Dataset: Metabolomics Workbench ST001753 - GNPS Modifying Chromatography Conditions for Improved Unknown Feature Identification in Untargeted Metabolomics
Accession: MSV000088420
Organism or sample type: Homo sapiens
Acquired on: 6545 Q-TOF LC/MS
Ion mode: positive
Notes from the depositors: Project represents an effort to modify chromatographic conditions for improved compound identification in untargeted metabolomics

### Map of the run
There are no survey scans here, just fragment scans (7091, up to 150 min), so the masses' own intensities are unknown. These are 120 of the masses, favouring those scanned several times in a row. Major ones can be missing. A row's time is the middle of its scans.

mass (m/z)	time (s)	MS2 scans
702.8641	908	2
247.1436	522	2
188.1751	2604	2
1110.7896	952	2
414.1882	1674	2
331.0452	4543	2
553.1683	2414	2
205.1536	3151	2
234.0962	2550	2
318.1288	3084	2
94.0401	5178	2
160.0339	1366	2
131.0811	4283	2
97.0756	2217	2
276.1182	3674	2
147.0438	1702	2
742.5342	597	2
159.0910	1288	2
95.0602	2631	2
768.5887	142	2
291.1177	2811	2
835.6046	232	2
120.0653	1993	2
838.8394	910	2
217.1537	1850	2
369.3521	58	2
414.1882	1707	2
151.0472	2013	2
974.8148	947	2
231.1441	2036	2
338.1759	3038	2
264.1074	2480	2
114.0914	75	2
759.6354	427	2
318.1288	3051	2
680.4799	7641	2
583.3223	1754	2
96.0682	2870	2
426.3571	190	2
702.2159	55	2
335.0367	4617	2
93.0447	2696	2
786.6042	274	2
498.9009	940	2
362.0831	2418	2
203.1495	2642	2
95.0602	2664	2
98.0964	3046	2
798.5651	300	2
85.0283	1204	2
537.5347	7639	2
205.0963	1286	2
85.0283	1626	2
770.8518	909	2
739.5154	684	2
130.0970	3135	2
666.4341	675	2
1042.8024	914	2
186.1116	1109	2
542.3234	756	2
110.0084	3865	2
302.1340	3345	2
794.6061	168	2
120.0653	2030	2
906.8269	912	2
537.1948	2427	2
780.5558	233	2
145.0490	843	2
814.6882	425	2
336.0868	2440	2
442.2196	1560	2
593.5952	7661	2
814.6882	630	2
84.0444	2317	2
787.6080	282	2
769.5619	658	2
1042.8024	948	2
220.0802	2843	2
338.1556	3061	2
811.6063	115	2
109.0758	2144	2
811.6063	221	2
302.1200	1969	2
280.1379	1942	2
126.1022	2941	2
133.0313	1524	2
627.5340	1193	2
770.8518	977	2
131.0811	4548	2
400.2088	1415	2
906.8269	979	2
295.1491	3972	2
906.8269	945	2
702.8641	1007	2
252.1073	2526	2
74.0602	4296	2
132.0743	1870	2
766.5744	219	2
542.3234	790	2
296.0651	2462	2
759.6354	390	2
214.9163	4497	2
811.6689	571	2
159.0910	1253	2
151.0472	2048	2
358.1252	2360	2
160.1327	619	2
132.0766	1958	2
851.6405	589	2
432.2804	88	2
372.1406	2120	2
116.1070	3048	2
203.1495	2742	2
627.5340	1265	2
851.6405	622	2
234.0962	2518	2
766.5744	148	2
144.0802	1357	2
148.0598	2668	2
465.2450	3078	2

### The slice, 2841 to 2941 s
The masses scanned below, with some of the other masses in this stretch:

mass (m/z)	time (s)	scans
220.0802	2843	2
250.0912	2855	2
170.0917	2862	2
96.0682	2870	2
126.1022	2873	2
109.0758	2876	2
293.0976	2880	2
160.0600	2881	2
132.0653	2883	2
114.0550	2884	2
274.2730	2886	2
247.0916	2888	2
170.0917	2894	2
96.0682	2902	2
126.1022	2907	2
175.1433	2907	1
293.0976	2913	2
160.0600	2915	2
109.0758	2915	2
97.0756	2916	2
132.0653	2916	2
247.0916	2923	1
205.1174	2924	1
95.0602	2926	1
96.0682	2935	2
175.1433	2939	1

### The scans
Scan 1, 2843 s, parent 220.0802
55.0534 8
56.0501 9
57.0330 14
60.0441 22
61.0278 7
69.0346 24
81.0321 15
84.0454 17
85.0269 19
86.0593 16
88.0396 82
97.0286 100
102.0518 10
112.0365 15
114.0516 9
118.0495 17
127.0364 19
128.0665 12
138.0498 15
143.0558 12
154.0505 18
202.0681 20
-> Tentative composition C8H14NO6+.
Peak assignments: 154.0505 = C7H8NO3+; 118.0495 = C4H8NO3+; 97.0286 = C5H5O2+; 88.0396 = C3H6NO2+; 86.0593 = C4H8NO+; 84.0454 = C4H6NO+; 69.0346 = C4H5O+; 61.0278 = C2H5O2+; 60.0441 = C2H6NO+; 57.0330 = C3H5O+; 56.0501 = C3H6N+; 55.0534 = C4H7+

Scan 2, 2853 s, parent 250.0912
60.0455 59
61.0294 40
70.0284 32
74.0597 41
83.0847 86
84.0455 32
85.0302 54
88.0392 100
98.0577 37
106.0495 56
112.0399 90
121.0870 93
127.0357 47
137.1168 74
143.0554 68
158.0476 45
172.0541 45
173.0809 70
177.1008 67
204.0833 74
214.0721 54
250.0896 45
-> Tentative composition C9H16NO7+.
Peak assignments: 250.0896 = C9H16NO7+ (precursor); 214.0721 = C9H12NO5+ (loss of 2 H2O); 173.0809 = C8H13O4+ (loss of CH3NO3); 121.0870 = C5H13O3+; 112.0399 = C5H6NO2+; 106.0495 = C3H8NO3+; 88.0392 = C3H6NO2+; 84.0455 = C4H6NO+; 83.0847 = C6H11+; 74.0597 = C3H8NO+; 70.0284 = C3H4NO+; 61.0294 = C2H5O2+; 60.0455 = C2H6NO+

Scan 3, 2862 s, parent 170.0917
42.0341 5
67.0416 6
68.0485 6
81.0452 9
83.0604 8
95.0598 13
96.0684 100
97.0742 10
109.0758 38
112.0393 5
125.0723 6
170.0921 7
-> [M+H]+, C7H11N3O2, Cn1cncc1CC(N)C(=O)O, 3-methylhistidine [level 2].
Peak assignments: 170.0921 = C7H12N3O2+ (precursor); 109.0758 = C6H9N2+ (loss of CH3NO2); 95.0598 = C5H7N2+ (*Cc1cncn1C); 83.0604 = C4H7N2+ (*c1cncn1C); 68.0485 = C4H6N+

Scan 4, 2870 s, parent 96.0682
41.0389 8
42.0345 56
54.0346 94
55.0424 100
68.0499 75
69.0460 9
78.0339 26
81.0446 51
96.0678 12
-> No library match. No formula scored well. Small ions: 81.0446 C4H5N2+, 68.0499 C4H6N+, 54.0346 C3H4N+, 42.0345 C2H4N+, 41.0389 C3H5+.

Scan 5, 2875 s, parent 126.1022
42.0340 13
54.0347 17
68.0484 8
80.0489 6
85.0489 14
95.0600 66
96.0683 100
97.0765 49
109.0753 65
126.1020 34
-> Ion C6H12N3+, likely [M+H]+ of C6H11N3; structure open.
Peak assignments: 126.1020 = C6H12N3+ (precursor); 109.0753 = C6H9N2+ (loss of NH3); 97.0765 = C5H9N2+ (loss of CH3N); 95.0600 = C5H7N2+ (loss of CH5N); 80.0489 = C5H6N+ (loss of CH6N2); 68.0484 = C4H6N+ (loss of C2H6N2); 54.0347 = C3H4N+ (loss of C3H8N2); 42.0340 = C2H4N+ (loss of C4H8N2)
Structure candidates for C6H11N3 [M+H]+, most likely first: 3-methylhistamine, Cn1cncc1CCN, p=0.28; 1-Methylhistamine, Cn1cnc(CCN)c1, p=0.05; something else, p=0.67

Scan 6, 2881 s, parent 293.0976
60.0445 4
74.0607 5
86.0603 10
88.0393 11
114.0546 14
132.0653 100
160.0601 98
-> Neutral formula C10H16N2O8 ([M+H]+); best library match EDTA, SMILES O=C(O)CN(CCN(CC(=O)O)CC(=O)O)CC(=O)O.
Peak assignments: 160.0601 = C6H10NO4+ (*CCN(CC(=O)O)CC(=O)O); 132.0653 = C5H10NO3+; 114.0546 = C5H8NO2+; 88.0393 = C3H6NO2+; 86.0603 = C4H8NO+; 74.0607 = C3H8NO+; 60.0445 = C2H6NO+

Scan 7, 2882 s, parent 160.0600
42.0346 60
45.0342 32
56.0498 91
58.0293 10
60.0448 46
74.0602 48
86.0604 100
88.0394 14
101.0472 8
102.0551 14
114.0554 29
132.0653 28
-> Composition C6H10NO4+; not identified further. Likely class: Carboxylic acids and derivatives.
Peak assignments: 132.0653 = C5H10NO3+ (loss of CO); 114.0554 = C5H8NO2+ (loss of CH2O2); 102.0551 = C4H8NO2+ (loss of C2H2O2); 88.0394 = C3H6NO2+ (loss of C3H4O2); 86.0604 = C4H8NO+ (loss of C2H2O3); 74.0602 = C3H8NO+ (loss of C3H2O3); 60.0448 = C2H6NO+; 58.0293 = C2H4NO+; 56.0498 = C3H6N+; 45.0342 = C2H5O+; 42.0346 = C2H4N+

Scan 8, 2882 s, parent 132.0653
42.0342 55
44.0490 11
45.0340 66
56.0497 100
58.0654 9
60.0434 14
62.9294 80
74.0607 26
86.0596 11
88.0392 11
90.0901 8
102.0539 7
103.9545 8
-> Composition C5H10NO3+; not identified further.
Peak assignments: 102.0539 = C4H8NO2+ (loss of CH2O); 88.0392 = C3H6NO2+ (loss of C2H4O); 86.0596 = C4H8NO+ (loss of CH2O2); 74.0607 = C3H8NO+ (loss of C2H2O2); 60.0434 = C2H6NO+ (loss of C3H4O2); 58.0654 = C3H8N+ (loss of C2H2O3); 56.0497 = C3H6N+ (loss of C2H4O3); 45.0340 = C2H5O+ (loss of C3H5NO2); 44.0490 = C2H6N+ (loss of C3H4O3); 42.0342 = C2H4N+ (loss of C3H6O3)

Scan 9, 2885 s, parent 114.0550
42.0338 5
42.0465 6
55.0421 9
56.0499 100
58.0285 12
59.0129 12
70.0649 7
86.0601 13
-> Ion C5H8NO2+, likely [M+H]+ of C5H7NO2; structure open.
Peak assignments: 86.0601 = C4H8NO+ (loss of CO); 70.0649 = C4H8N+ (loss of CO2); 59.0129 = C2H3O2+ (loss of C3H5N); 58.0285 = C2H4NO+ (loss of C3H4O); 56.0499 = C3H6N+ (loss of C2H2O2); 42.0338 = C2H4N+ (loss of C3H4O2)
Structure candidates for C5H7NO2 [M+H]+, most likely first: N-Methylsuccinimide, CN1C(=O)CCC1=O, p=0.18; 2-ethylidene-1,3-oxazolidin-4-one, CC=C1NC(=O)CO1, p=0.03; something else, p=0.79

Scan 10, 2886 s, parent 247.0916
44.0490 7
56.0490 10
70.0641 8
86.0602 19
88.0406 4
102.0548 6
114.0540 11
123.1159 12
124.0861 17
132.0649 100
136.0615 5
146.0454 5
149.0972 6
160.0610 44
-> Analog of EDTA (O=C(O)CN(CCN(CC(=O)O)CC(=O)O)CC(=O)O); mass difference -46.0055, -CH2O2. (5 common, 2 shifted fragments) Likely C9H14N2O6, observed as [M+H]+. The link is tentative.
Peak assignments: 160.0610 = C6H10NO4+ (loss of C3H5NO2); 132.0649 = C5H10NO3+; 114.0540 = C5H8NO2+; 102.0548 = C4H8NO2+; 86.0602 = C4H8NO+; 56.0490 = C3H6N+

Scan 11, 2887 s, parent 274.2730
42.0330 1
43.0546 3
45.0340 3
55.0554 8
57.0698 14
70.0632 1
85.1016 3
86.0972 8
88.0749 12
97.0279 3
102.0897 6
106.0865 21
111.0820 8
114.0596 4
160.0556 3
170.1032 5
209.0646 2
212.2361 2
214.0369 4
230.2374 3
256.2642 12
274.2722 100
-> [M+H]+ of C16H35NO2; probably Lauryldiethanolamine, CCCCCCCCCCCCN(CCO)CCO or a near isomer.
Peak assignments: 274.2722 = C16H36NO2+ (precursor); 256.2642 = C16H34NO+ (loss of H2O); 212.2361 = C14H30N+ (loss of C2H6O2); 106.0865 = C4H12NO2+; 88.0749 = C4H10NO+; 86.0972 = C5H12N+; 85.1016 = C6H13+; 57.0698 = C4H9+; 55.0554 = C4H7+; 45.0340 = C2H5O+; 43.0546 = C3H7+; 42.0330 = C2H4N+
Structure candidates, most likely first: Lauryldiethanolamine, CCCCCCCCCCCCN(CCO)CCO as [M+H]+, p=0.46; Palmitic acid, CCCCCCCCCCCCCCCC(=O)O as [M+NH4]+, p=0.08; 2-[2-hydroxyethyl(2,4,4,6,6-pentamethylheptyl)amino]ethanol, CC(CN(CCO)CCO)CC(C)(C)CC(C)(C)C as [M+H]+, p=0.03; something else, p=0.43

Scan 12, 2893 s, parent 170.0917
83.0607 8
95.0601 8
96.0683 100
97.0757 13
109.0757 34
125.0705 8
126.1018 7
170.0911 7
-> Level 2: 3-methylhistidine | C7H11N3O2 | [M+H]+ | Cn1cncc1CC(N)C(=O)O.
Peak assignments: 170.0911 = C7H12N3O2+ (precursor); 126.1018 = C6H12N3+ (loss of CO2); 125.0705 = C6H9N2O+ (loss of CH3NO); 109.0757 = C6H9N2+ (loss of CH3NO2); 97.0757 = C5H9N2+ (*Cc1cncn1C); 95.0601 = C5H7N2+ (*Cc1cncn1C); 83.0607 = C4H7N2+ (*c1cncn1C)

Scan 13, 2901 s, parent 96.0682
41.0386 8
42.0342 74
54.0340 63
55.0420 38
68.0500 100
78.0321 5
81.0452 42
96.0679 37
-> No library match. No formula scored well. Small ions: 81.0452 C4H5N2+, 68.0500 C4H6N+, 54.0340 C3H4N+, 42.0342 C2H4N+, 41.0386 C3H5+.

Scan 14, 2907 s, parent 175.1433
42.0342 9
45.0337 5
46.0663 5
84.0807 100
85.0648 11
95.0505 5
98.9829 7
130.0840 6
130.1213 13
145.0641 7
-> Ion C8H19N2O2+, likely [M+H]+ of C8H18N2O2; structure open.
Peak assignments: 130.1213 = C7H16NO+ (loss of CH3NO); 85.0648 = C5H9O+ (loss of C3H10N2O); 84.0807 = C5H10N+ (loss of C3H9NO2); 46.0663 = C2H8N+; 45.0337 = C2H5O+; 42.0342 = C2H4N+
Structure candidates for C8H18N2O2 [M+H]+, most likely first: N6,N6-Dimethyllysine, CN(C)CCCCC(N)C(=O)O, p=0.37; something else, p=0.63

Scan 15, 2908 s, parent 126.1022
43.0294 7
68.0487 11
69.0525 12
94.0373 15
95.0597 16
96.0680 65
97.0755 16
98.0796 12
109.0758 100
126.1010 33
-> Ion C6H12N3+, likely [M+H]+ of C6H11N3; structure open.
Peak assignments: 126.1010 = C6H12N3+ (precursor); 109.0758 = C6H9N2+ (loss of NH3); 97.0755 = C5H9N2+ (loss of CH3N); 95.0597 = C5H7N2+ (loss of CH5N); 68.0487 = C4H6N+ (loss of C2H6N2)
Structure candidates for C6H11N3 [M+H]+, most likely first: 3-methylhistamine, Cn1cncc1CCN, p=0.42; 1-Methylhistamine, Cn1cnc(CCN)c1, p=0.05; something else, p=0.53

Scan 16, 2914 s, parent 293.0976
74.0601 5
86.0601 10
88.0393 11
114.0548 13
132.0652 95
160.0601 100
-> EDTA, C10H16N2O8, [M+H]+, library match (level 2). SMILES O=C(O)CN(CCN(CC(=O)O)CC(=O)O)CC(=O)O.
Peak assignments: 160.0601 = C6H10NO4+ (*CCN(CC(=O)O)CC(=O)O); 132.0652 = C5H10NO3+; 114.0548 = C5H8NO2+; 88.0393 = C3H6NO2+; 86.0601 = C4H8NO+; 74.0601 = C3H8NO+

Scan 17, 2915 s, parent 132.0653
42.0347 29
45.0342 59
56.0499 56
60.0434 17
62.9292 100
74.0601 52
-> Ion C5H10NO3+, likely [M+H]+ of C5H9NO3; structure open.
Peak assignments: 74.0601 = C3H8NO+ (loss of C2H2O2); 60.0434 = C2H6NO+ (loss of C3H4O2); 56.0499 = C3H6N+ (loss of C2H4O3); 45.0342 = C2H5O+ (loss of C3H5NO2); 42.0347 = C2H4N+ (loss of C3H6O3)

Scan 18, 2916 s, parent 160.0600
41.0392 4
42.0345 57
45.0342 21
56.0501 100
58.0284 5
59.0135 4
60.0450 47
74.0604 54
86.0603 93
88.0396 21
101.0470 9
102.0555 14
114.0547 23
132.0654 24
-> Composition C6H10NO4+; not identified further. Likely class: Carboxylic acids and derivatives.
Peak assignments: 132.0654 = C5H10NO3+ (loss of CO); 114.0547 = C5H8NO2+ (loss of CH2O2); 102.0555 = C4H8NO2+ (loss of C2H2O2); 88.0396 = C3H6NO2+ (loss of C3H4O2); 86.0603 = C4H8NO+ (loss of C2H2O3); 74.0604 = C3H8NO+ (loss of C3H2O3); 60.0450 = C2H6NO+; 59.0135 = C2H3O2+; 58.0284 = C2H4NO+; 56.0501 = C3H6N+; 45.0342 = C2H5O+; 42.0345 = C2H4N+; 41.0392 = C3H5+

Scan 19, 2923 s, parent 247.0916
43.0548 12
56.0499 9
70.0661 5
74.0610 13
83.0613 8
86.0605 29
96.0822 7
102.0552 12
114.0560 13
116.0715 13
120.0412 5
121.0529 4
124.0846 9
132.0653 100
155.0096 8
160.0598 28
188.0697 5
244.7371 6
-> Composition C9H15N2O6+; not identified further.
Peak assignments: 160.0598 = C6H10NO4+ (loss of C3H5NO2); 132.0653 = C5H10NO3+; 116.0715 = C5H10NO2+; 114.0560 = C5H8NO2+; 102.0552 = C4H8NO2+; 86.0605 = C4H8NO+; 83.0613 = C4H7N2+; 74.0610 = C3H8NO+; 70.0661 = C4H8N+; 56.0499 = C3H6N+; 43.0548 = C3H7+
Structure candidates, most likely first: O=C(O)CN(CO)CCN(CC(=O)O)CC(=O)O as [M+H-H2O]+, p=0.17; C=[N+](CCN(CC(=O)O)CC(=O)O)CC(=O)O as [M]+, p=0.06; something else, p=0.77

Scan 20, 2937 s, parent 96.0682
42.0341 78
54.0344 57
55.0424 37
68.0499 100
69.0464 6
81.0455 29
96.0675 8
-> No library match. No formula scored well. Small ions: 81.0455 C4H5N2+, 68.0499 C4H6N+, 54.0344 C3H4N+, 42.0341 C2H4N+.

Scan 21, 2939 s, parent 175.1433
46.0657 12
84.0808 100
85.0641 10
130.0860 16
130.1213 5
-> Ion C8H19N2O2+, likely [M+H]+ of C8H18N2O2; structure open. Likely class: Carboxylic acids and derivatives.
Peak assignments: 130.1213 = C7H16NO+ (loss of CH3NO); 130.0860 = C6H12NO2+ (loss of C2H7N); 85.0641 = C5H9O+ (loss of C3H10N2O); 84.0808 = C5H10N+ (loss of C3H9NO2); 46.0657 = C2H8N+
Structure candidates for C8H18N2O2 [M+H]+, most likely first: N6,N6-Dimethyllysine, CN(C)CCCCC(N)C(=O)O, p=0.38; something else, p=0.62

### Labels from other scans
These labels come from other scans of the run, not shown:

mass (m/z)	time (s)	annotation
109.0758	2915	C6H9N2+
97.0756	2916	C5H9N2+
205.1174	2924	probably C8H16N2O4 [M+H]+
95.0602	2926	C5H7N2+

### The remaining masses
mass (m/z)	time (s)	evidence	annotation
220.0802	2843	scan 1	tentatively C8H14NO6+
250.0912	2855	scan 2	tentatively C9H16NO7+
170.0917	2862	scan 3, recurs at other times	putatively 3-methylhistidine, C7H11N3O2 [M+H]+ (perhaps background, or a peak's tail)
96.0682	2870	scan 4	unassigned
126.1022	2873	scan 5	probably C6H11N3 [M+H]+
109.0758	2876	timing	probably [M+H-NH3]+ of the molecule that gives 126.1022 (C6H11N3)
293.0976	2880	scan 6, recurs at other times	putatively EDTA, C10H16N2O8 [M+H]+, usually a lab contaminant (perhaps background, or a peak's tail)
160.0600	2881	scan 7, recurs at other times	C6H10NO4+ (perhaps background, or a peak's tail)
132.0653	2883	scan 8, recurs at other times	C5H10NO3+ (perhaps background, or a peak's tail)
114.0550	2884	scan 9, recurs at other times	probably C5H7NO2 [M+H]+ (perhaps background, or a peak's tail)
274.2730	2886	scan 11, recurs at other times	likely Lauryldiethanolamine or an isomer, C16H35NO2 [M+H]+, usually a lab contaminant (perhaps background, or a peak's tail)
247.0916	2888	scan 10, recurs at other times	probably C9H14N2O6 [M+H]+ (perhaps background, or a peak's tail)
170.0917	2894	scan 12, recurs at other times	putatively 3-methylhistidine, C7H11N3O2 [M+H]+ (perhaps background, or a peak's tail)
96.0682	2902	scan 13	unassigned
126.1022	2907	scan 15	probably C6H11N3 [M+H]+
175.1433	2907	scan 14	probably C8H18N2O2 [M+H]+
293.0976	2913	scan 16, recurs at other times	putatively EDTA, C10H16N2O8 [M+H]+, usually a lab contaminant (perhaps background, or a peak's tail)
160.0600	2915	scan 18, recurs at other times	C6H10NO4+ (perhaps background, or a peak's tail)
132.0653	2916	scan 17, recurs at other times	probably C5H9NO3 [M+H]+ (perhaps background, or a peak's tail)
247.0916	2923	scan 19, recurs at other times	C9H15N2O6+ (perhaps background, or a peak's tail)
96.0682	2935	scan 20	unassigned
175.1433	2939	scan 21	probably C8H18N2O2 [M+H]+

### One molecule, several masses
- At 2873 s, 2 masses probably come from one molecule, C6H11N3: 126.1022 [M+H]+ and 109.0758 [M+H-NH3]+.